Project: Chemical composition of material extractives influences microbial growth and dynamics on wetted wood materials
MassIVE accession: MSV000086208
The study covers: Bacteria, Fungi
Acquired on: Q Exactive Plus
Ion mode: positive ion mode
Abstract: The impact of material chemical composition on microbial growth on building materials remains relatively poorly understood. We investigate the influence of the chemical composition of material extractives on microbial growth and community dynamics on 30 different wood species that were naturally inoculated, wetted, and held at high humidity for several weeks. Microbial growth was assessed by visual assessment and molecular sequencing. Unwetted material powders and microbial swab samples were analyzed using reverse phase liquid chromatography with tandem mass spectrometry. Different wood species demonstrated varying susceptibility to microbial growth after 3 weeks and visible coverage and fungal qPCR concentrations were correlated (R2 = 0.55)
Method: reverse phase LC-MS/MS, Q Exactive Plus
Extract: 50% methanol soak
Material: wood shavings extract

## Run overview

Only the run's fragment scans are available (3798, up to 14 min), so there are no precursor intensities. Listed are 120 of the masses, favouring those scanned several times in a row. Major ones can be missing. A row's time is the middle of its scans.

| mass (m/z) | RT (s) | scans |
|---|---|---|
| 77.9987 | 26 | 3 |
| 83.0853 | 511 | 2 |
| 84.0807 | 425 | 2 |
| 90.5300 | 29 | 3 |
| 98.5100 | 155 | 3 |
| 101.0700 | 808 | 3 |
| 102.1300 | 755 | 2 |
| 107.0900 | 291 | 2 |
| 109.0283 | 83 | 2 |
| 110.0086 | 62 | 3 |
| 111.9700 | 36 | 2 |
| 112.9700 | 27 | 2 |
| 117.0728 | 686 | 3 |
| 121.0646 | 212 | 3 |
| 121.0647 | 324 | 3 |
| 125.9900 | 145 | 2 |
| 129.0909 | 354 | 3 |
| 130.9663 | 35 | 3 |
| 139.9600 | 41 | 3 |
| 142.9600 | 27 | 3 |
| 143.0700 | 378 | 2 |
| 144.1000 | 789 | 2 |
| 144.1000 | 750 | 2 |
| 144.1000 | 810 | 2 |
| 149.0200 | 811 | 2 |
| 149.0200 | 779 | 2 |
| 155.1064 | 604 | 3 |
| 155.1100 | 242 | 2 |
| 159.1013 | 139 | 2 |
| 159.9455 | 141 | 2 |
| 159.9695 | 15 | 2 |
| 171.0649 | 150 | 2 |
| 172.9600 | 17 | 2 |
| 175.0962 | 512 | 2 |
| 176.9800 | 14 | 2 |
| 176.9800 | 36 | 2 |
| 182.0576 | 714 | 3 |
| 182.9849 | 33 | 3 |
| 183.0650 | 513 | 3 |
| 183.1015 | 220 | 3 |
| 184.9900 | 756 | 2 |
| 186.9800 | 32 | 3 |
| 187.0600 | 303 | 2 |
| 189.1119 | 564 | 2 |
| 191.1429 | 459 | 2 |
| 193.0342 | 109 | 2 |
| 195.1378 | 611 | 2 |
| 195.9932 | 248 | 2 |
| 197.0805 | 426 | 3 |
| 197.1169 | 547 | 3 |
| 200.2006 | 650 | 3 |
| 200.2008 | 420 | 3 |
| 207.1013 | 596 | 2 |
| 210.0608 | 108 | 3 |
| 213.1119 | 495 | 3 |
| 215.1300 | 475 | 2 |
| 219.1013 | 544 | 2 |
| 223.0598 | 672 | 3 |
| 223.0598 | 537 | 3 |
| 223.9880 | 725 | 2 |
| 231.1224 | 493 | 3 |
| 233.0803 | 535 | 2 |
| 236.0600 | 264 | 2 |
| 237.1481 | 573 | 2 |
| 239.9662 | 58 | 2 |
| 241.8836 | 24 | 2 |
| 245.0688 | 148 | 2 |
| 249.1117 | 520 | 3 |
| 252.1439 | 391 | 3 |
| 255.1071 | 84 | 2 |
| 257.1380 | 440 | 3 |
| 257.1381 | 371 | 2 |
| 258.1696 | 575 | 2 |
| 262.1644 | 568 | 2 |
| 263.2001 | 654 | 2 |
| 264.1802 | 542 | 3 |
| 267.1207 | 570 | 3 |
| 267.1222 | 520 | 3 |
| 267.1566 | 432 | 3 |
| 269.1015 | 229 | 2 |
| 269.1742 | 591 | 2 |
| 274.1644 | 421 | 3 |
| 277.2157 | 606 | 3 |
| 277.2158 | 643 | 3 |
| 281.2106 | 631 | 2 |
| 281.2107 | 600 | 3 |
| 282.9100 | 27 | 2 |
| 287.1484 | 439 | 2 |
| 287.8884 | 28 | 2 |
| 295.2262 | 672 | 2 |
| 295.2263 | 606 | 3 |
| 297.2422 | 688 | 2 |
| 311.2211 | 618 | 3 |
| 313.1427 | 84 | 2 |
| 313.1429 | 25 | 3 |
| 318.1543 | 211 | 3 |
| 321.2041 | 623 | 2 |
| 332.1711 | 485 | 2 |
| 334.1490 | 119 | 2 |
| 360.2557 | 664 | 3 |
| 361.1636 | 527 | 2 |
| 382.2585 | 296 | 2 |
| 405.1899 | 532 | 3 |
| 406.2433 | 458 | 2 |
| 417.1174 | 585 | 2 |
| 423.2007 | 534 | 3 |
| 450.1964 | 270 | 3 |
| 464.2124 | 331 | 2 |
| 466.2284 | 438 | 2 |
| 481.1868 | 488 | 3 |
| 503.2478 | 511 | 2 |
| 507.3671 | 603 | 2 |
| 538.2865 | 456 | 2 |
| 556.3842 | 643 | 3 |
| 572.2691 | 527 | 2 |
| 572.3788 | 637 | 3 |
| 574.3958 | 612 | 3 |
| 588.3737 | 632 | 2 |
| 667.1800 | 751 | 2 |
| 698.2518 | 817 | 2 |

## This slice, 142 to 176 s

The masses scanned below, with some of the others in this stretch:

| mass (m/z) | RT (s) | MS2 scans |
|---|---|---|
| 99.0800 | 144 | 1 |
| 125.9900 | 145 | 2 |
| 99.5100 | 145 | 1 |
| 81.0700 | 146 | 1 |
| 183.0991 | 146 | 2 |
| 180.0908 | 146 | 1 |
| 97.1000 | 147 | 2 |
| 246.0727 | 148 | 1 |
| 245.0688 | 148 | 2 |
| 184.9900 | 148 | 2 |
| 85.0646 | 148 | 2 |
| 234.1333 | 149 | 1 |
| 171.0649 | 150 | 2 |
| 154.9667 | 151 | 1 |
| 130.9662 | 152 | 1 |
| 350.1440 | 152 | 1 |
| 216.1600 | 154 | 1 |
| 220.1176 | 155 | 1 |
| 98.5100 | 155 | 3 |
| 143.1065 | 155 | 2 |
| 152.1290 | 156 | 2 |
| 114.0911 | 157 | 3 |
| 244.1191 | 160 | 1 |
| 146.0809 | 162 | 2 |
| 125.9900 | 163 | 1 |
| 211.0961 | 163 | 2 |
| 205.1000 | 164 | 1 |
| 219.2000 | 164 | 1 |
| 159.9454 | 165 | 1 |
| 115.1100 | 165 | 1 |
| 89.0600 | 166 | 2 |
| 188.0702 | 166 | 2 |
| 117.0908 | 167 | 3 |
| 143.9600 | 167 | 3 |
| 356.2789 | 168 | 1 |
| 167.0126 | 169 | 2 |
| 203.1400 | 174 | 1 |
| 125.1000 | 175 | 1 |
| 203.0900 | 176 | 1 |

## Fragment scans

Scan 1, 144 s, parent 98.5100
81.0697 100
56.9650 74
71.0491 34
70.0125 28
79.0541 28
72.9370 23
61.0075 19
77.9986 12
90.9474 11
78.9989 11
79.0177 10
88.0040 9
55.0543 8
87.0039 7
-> Unknown.

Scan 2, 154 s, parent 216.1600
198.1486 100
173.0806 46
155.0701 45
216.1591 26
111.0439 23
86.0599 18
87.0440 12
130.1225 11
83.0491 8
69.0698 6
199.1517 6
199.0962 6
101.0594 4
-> C11H22NO3+; most likely C11H21NO3 as [M+H]+. No structure assigned.
Peak assignments: 216.1591 precursor; 198.1486 C11H20NO2+ loss of H2O; 130.1225 C7H16NO+ loss of C4H6O2; 111.0439 C6H7O2+; 101.0594 C5H9O2+ loss of C6H13NO; 87.0440 C4H7O2+ loss of C7H15NO; 86.0599 C4H8NO+ loss of C7H14O2; 83.0491 C5H7O+ loss of C6H15NO2; 69.0698 C5H9+ loss of C6H13NO3

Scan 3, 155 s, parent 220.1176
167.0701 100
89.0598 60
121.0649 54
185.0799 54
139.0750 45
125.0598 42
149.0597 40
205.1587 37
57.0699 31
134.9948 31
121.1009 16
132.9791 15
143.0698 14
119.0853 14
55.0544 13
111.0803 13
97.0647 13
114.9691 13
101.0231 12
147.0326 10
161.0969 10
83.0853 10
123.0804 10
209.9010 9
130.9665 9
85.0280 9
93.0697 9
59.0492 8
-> C9H18NO5+; most likely C9H14O5 as [M+NH4]+. No structure assigned.
Peak assignments: 185.0799 C9H13O4+ loss of H2O + NH3; 167.0701 C9H11O3+ loss of 2 H2O + NH3; 149.0597 C9H9O2+; 143.0698 C7H11O3+ loss of C2H7NO2; 139.0750 C8H11O2+; 125.0598 C7H9O2+; 123.0804 C8H11O+; 121.0649 C8H9O+; 111.0803 C7H11O+ loss of C2H7NO4; 101.0231 C4H5O3+ loss of C5H13NO2; 97.0647 C6H9O+ loss of C3H9NO4; 93.0697 C7H9+; 89.0598 C4H9O2+ loss of C5H9NO3; 85.0280 C4H5O2+ loss of C5H13NO3; 83.0853 C6H11+ loss of C3H7NO5; 59.0492 C3H7O+ loss of C6H11NO4; 57.0699 C4H9+ loss of C5H9NO5; 55.0544 C4H7+ loss of C5H11NO5

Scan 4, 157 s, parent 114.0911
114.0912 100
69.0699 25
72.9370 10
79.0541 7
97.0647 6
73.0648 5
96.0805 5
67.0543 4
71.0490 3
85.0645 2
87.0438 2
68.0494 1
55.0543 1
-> Composition C6H12NO+; not identified further.
Peak assignments: 114.0912 precursor; 97.0647 C6H9O+ loss of NH3; 96.0805 C6H10N+ loss of H2O; 85.0645 C5H9O+ loss of CH3N; 79.0541 C6H7+ loss of H2O + NH3; 73.0648 C4H9O+ loss of C2H3N; 71.0490 C4H7O+ loss of C2H5N; 69.0699 C5H9+ loss of CH3NO; 68.0494 C4H6N+ loss of C2H6O; 67.0543 C5H7+ loss of CH5NO; 55.0543 C4H7+ loss of C2H5NO

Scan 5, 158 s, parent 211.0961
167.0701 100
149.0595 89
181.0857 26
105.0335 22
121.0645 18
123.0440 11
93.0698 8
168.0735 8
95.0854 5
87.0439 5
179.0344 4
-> Composition C11H15O4+; not identified further.
Peak assignments: 181.0857 C10H13O3+ loss of CH2O; 167.0701 C9H11O3+ loss of C2H4O; 149.0595 C9H9O2+ loss of C2H6O2; 123.0440 C7H7O2+ loss of C4H8O2; 121.0645 C8H9O+ loss of C3H6O3; 105.0335 C7H5O+ loss of C4H10O3; 95.0854 C7H11+ loss of C4H4O4; 93.0698 C7H9+ loss of C4H6O4; 87.0439 C4H7O2+ loss of C7H8O2

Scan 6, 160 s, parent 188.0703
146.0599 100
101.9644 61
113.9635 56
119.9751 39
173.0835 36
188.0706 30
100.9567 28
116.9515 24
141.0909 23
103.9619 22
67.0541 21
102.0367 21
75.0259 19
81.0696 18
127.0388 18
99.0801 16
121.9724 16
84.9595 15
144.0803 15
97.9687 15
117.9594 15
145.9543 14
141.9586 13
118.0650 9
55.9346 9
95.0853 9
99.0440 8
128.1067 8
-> Best ion formula, uncertain: C11H10NO2+. Another ion of the same compound would help confirm this. Much of the strong signal is not assigned to this ion.

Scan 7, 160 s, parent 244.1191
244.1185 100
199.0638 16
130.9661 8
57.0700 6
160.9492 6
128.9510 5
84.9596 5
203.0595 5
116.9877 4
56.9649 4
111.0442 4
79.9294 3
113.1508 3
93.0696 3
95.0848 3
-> Fragments with one fitting formula: 111.0442 C6H7O2+, 95.0848 C7H11+, 93.0696 C7H9+, 57.0700 C4H9+.

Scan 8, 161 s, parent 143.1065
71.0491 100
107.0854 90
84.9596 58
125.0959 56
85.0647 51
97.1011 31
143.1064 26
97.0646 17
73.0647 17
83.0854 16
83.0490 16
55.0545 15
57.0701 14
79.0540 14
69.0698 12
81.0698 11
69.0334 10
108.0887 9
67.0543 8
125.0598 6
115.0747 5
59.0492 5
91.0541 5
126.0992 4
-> C8H15O2+; most likely C8H14O2 as [M+H]+. No structure assigned.
Peak assignments: 143.1064 precursor; 125.0959 C8H13O+ loss of H2O; 115.0747 C6H11O2+ loss of C2H4; 107.0854 C8H11+ loss of 2 H2O; 97.1011 C7H13+ loss of CH2O2; 97.0646 C6H9O+ loss of C2H6O; 91.0541 C7H7+; 85.0647 C5H9O+ loss of C3H6O; 83.0854 C6H11+ loss of C2H4O2; 83.0490 C5H7O+ loss of C3H8O; 81.0698 C6H9+ loss of C2H6O2; 79.0540 C6H7+; 73.0647 C4H9O+ loss of C4H6O; 71.0491 C4H7O+ loss of C4H8O; 69.0698 C5H9+ loss of C3H6O2; 69.0334 C4H5O+ loss of C4H10O; 67.0543 C5H7+ loss of C3H8O2; 59.0492 C3H7O+ loss of C5H8O; 57.0701 C4H9+ loss of C4H6O2; 55.0545 C4H7+ loss of C4H8O2

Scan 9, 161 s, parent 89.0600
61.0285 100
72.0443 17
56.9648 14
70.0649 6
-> Composition C4H9O2+; not identified further. May be an in-source fragment.
Peak assignments: 61.0285 C2H5O2+ loss of C2H4

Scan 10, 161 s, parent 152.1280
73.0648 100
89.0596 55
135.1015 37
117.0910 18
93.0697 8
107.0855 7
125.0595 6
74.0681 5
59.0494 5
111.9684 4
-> Tentatively 2-(2-Ethoxyethoxy)ethanol, CCOCCOCCO or a related isomer (C6H14O3, [M+NH4]+). Class: Organooxygen compounds.
Chance of each structure for C6H14O3 [M+NH4]+: 2-(2-Ethoxyethoxy)ethanol, CCOCCOCCO (0.39); something else (0.61)
Peak assignments: 135.1015 C6H15O3+ loss of NH3; 117.0910 C6H13O2+ loss of H2O + NH3; 89.0596 C4H9O2+; 73.0648 C4H9O+; 59.0494 C3H7O+

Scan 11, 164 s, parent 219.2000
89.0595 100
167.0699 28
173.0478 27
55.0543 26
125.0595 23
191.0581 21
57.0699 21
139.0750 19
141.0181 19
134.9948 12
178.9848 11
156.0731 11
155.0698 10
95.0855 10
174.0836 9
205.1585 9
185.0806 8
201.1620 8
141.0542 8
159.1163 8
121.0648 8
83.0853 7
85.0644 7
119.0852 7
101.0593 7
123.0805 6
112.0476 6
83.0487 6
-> No confident match or formula.

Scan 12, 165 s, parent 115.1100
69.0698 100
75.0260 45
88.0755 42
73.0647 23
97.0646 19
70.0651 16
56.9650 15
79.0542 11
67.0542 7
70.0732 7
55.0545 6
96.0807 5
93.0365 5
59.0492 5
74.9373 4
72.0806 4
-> Fragments with one fitting formula: 73.0647 C4H9O+, 70.0651 C4H8N+, 69.0698 C5H9+, 55.0545 C4H7+. Possible markers: 70.0651 (proline immonium).

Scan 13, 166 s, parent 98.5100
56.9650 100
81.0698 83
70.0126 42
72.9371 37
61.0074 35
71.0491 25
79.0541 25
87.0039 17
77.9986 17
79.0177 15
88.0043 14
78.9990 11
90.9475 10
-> No confident match or formula.

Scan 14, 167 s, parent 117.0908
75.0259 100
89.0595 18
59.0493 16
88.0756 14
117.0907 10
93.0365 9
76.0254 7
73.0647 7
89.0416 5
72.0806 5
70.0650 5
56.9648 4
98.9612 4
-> Best ion formula, uncertain: C6H13O2+. The call may need more than this one scan. Much of the strong signal is not assigned to this ion.

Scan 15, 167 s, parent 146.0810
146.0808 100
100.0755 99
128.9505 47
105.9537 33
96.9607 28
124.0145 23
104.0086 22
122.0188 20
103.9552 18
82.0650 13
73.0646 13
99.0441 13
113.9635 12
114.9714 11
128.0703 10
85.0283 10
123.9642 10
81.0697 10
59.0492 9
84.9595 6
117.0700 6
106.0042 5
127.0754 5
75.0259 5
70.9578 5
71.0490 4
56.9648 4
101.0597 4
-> C6H12NO3+; most likely C6H11NO3 as [M+H]+. No structure assigned.

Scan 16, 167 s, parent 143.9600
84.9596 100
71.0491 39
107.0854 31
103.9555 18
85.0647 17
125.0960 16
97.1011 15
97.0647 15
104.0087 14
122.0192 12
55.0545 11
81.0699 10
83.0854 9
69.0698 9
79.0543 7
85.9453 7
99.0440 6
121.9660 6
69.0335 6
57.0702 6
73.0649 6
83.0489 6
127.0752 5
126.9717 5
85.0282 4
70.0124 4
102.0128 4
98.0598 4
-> Unknown.

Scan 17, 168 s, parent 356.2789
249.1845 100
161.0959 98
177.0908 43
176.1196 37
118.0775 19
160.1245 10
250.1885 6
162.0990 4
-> Best ion formula, uncertain: C20H38NO4+.
Peak assignments: 177.0908 C11H13O2+; 176.1196 C12H16O+•; 161.0959 C11H13O+; 118.0775 C9H10+•

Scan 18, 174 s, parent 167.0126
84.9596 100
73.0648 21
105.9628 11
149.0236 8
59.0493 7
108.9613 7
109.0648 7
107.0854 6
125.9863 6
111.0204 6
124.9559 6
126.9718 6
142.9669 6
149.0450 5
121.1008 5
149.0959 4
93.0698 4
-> Fragments with one fitting formula: 59.0493 C3H7O+.

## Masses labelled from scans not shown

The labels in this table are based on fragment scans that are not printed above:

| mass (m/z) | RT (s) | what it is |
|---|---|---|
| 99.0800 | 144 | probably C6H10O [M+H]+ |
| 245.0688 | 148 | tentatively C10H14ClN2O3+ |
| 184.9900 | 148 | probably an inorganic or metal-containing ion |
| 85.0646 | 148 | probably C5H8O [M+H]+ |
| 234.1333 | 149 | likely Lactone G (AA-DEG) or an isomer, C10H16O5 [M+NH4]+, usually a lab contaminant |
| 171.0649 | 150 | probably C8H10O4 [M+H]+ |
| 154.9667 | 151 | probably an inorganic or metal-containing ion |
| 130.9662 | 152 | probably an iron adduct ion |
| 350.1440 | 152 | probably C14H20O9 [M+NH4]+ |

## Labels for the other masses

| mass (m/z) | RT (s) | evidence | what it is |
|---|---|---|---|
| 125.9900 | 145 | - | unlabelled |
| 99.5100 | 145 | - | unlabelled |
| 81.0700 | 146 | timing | probably [M+H-H2O]+ of the molecule that gives 99.0800 (C6H10O) |
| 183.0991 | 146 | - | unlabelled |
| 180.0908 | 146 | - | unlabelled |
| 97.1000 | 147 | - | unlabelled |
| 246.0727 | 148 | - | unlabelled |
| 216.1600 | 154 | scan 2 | probably C11H21NO3 [M+H]+ |
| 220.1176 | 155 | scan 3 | probably C9H14O5 [M+NH4]+ |
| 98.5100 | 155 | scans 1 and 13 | unlabelled |
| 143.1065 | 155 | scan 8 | probably C8H14O2 [M+H]+ |
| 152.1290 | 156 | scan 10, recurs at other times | tentatively 2-(2-Ethoxyethoxy)ethanol or an isomer, C6H14O3 [M+NH4]+, usually a lab contaminant (perhaps background, or a peak's tail) |
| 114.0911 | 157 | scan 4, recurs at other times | C6H12NO+ (perhaps background, or a peak's tail) |
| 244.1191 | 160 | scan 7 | unlabelled |
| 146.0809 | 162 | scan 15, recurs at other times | probably C6H11NO3 [M+H]+ (perhaps background, or a peak's tail) |
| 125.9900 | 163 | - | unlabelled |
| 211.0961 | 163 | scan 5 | C11H15O4+ |
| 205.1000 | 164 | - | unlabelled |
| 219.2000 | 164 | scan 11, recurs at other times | unlabelled (perhaps background, or a peak's tail) |
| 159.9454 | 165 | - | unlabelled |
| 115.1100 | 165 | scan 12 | unlabelled |
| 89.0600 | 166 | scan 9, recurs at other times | C4H9O2+ (perhaps background, or a peak's tail) |
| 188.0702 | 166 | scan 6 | tentatively C11H10NO2+ (the spectrum may be mixed) |
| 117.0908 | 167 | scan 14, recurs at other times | tentatively C6H13O2+ (the spectrum may be mixed) (perhaps background, or a peak's tail) |
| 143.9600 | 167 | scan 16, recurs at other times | unlabelled (perhaps background, or a peak's tail) |
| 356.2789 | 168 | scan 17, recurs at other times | tentatively C20H38NO4+ (perhaps background, or a peak's tail) |
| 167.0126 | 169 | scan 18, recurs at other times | unlabelled (perhaps background, or a peak's tail) |
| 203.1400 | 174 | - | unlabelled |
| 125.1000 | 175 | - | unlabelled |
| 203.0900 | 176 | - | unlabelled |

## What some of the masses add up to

- At 144 s, 2 masses probably come from one molecule, C6H10O: 99.0800 [M+H]+ and 81.0700 [M+H-H2O]+.